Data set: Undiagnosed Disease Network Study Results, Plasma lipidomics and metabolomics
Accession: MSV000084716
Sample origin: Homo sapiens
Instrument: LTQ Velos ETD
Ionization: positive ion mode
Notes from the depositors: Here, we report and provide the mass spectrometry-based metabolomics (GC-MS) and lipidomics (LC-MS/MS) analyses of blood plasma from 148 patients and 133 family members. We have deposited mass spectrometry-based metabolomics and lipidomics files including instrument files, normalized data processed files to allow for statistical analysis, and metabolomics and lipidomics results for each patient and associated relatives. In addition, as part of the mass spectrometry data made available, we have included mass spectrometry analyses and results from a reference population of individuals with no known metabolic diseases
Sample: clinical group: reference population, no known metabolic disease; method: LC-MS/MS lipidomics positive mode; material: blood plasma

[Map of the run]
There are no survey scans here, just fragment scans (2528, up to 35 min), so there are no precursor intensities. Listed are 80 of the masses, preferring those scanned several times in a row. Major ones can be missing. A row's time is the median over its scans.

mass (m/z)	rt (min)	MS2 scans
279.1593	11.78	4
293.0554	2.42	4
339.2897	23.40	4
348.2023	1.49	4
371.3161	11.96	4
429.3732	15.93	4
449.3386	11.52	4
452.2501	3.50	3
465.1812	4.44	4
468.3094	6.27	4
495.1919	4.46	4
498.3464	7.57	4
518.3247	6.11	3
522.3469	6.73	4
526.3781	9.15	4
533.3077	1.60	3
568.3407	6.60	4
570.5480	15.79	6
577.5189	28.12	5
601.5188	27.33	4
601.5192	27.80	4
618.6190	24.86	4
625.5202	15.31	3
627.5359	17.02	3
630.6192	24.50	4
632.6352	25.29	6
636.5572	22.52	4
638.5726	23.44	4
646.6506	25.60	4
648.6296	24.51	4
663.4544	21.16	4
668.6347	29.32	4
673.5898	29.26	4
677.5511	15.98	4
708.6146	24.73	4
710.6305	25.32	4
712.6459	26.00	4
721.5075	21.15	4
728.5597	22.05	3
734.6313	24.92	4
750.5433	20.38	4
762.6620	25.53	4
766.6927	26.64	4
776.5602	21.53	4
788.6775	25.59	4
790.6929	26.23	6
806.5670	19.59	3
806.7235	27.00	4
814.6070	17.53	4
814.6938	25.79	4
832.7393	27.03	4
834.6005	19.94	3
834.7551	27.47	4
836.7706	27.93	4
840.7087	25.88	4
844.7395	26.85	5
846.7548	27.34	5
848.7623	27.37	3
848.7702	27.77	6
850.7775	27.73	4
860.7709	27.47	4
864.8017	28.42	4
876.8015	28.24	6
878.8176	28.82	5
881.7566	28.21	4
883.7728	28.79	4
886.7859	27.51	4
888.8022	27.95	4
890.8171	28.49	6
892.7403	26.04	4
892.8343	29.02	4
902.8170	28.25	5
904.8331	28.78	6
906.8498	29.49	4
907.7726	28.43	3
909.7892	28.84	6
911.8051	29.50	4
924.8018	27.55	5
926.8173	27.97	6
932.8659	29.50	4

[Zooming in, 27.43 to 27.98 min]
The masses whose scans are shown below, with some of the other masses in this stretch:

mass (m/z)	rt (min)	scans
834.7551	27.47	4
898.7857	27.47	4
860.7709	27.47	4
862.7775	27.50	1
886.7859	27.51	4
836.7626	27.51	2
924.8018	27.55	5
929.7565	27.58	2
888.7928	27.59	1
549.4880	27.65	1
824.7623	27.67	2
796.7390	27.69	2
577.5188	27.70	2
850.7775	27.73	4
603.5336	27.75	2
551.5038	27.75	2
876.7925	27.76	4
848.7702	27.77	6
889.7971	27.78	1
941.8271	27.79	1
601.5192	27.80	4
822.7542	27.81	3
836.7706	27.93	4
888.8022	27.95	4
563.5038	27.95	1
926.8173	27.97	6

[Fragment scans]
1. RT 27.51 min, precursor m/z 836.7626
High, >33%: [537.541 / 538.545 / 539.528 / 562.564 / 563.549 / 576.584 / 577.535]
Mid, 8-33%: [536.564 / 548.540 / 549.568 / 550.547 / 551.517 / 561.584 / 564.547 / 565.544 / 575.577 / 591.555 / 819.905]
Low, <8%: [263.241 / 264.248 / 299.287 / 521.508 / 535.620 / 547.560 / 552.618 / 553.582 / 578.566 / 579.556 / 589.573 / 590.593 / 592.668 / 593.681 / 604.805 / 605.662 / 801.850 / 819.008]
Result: Tentative composition C52H100NO6+. The selected precursor is its M+2 isotope peak.

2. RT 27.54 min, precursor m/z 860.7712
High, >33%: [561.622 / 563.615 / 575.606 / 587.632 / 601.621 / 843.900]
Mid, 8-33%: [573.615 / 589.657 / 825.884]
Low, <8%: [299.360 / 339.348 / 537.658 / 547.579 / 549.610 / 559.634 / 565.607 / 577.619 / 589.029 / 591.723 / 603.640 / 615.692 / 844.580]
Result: Tentative composition C54H102NO6+.

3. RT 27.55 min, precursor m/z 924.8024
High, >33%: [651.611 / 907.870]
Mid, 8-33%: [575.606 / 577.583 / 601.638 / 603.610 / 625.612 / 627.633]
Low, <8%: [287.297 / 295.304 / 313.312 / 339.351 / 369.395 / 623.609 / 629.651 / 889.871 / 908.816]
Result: Tentative composition C59H106NO6+.

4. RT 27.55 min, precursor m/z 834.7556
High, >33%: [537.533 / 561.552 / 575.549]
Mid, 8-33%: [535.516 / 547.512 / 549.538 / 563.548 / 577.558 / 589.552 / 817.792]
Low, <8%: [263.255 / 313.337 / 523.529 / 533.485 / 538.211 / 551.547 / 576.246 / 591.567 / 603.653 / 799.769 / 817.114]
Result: Composition C52H100NO6+; not identified further. This scan alone may not settle the call.

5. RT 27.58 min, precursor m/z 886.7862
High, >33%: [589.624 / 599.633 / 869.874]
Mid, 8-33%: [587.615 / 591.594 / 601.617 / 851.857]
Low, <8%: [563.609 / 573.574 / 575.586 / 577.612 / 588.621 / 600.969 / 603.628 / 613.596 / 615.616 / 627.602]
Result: Tentative composition C56H104NO6+.

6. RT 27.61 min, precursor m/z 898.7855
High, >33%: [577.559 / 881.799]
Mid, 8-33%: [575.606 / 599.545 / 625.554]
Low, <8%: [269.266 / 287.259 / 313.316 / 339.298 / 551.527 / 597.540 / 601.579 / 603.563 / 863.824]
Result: Tentative composition C57H104NO6+.
Peak assignments: m/z 287.259 C17H35O3+

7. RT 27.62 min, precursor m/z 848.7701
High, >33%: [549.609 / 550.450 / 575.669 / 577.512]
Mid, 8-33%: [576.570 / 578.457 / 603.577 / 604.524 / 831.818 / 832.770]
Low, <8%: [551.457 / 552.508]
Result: Tentative composition C53H102NO6+.

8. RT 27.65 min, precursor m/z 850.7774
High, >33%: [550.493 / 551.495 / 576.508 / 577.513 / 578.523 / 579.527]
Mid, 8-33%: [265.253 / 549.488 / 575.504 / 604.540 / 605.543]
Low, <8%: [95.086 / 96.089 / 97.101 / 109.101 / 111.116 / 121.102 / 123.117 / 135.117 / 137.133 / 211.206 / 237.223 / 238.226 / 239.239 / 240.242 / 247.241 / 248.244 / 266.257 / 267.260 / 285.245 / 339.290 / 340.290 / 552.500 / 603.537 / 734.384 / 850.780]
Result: Composition C53H102NO6+; not identified further. The selected precursor is its M+2 isotope peak.

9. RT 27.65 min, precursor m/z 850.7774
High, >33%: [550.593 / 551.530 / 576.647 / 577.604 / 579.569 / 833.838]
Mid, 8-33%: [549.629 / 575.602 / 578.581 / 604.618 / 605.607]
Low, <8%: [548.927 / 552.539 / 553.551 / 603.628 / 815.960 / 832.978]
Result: Tentative composition C53H102NO6+. The selected precursor is its M+2 isotope peak.

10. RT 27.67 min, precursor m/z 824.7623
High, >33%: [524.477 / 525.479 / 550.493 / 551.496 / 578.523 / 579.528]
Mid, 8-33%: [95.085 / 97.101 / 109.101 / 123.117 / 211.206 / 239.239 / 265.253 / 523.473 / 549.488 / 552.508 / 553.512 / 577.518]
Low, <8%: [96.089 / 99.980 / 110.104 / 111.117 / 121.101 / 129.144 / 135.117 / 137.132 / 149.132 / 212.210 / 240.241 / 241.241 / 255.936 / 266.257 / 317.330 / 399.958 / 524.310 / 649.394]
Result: Tentative composition C51H100NO6+. The selected precursor is its M+2 isotope peak.

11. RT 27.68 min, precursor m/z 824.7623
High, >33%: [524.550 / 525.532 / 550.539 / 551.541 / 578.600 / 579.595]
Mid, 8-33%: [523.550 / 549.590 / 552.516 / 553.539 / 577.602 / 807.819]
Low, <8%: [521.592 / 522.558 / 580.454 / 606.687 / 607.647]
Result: Composition C51H100NO6+; not identified further. The selected precursor is its M+2 isotope peak.

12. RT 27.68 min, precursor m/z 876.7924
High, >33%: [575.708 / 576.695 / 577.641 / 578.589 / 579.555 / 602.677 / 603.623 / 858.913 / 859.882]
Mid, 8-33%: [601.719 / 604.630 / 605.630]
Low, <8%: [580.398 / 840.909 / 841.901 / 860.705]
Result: Tentative composition C55H104NO6+. The selected precursor is its M+2 isotope peak.

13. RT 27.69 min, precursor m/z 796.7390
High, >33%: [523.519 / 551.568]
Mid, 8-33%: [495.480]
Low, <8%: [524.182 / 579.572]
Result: Tentative composition C49H98NO6+. This scan alone may not settle the call.

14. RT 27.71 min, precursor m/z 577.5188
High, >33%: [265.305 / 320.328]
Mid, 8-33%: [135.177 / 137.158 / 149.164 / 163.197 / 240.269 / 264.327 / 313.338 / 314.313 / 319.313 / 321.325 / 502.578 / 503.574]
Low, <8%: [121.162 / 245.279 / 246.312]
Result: Composition C37H69O4+; not identified further. This scan alone may not settle the call.

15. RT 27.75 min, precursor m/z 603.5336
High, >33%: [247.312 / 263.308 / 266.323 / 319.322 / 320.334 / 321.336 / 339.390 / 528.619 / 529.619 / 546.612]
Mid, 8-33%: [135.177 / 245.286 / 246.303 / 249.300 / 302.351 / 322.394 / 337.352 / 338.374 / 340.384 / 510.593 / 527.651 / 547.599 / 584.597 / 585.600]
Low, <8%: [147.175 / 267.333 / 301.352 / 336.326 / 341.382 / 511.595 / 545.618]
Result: Composition C39H71O4+; not identified further. This scan alone may not settle the call.

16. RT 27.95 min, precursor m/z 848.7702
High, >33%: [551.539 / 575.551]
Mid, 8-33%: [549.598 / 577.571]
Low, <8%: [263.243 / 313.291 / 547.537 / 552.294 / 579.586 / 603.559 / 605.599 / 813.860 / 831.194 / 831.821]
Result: Composition C53H102NO6+; not identified further. This scan alone may not settle the call.

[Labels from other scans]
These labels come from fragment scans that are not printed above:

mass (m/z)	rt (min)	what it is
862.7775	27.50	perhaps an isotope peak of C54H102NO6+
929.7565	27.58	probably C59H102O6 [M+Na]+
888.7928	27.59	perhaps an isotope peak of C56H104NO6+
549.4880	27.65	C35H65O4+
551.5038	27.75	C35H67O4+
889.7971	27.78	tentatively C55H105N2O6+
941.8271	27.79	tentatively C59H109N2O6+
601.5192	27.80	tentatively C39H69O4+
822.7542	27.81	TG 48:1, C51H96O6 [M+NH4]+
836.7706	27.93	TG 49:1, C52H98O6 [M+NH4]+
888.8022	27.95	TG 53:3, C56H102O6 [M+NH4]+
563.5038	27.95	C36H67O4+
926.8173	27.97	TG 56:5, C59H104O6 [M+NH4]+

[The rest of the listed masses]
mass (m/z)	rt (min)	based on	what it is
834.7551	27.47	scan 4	probably C52H100NO6+
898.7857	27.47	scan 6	tentatively C57H104NO6+
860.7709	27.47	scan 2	tentatively C54H102NO6+
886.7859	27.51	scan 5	tentatively C56H104NO6+
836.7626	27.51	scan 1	perhaps an isotope peak of C52H100NO6+
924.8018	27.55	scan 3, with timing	probably [M+NH4]+ of the molecule that gives 929.7565 (C59H102O6)
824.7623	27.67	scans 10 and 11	perhaps an isotope peak of C51H100NO6+
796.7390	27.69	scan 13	tentatively C49H98NO6+
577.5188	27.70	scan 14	probably C37H69O4+
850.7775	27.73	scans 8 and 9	perhaps an isotope peak of C53H102NO6+
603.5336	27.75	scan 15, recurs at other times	probably C39H71O4+ (perhaps background, or a peak's tail)
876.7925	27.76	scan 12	perhaps an isotope peak of C55H104NO6+
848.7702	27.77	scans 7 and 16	tentatively C53H102NO6+

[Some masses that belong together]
- At 27.58 min, 2 masses probably come from one molecule, C59H102O6: 929.7565 [M+Na]+ and 924.8018 [M+NH4]+.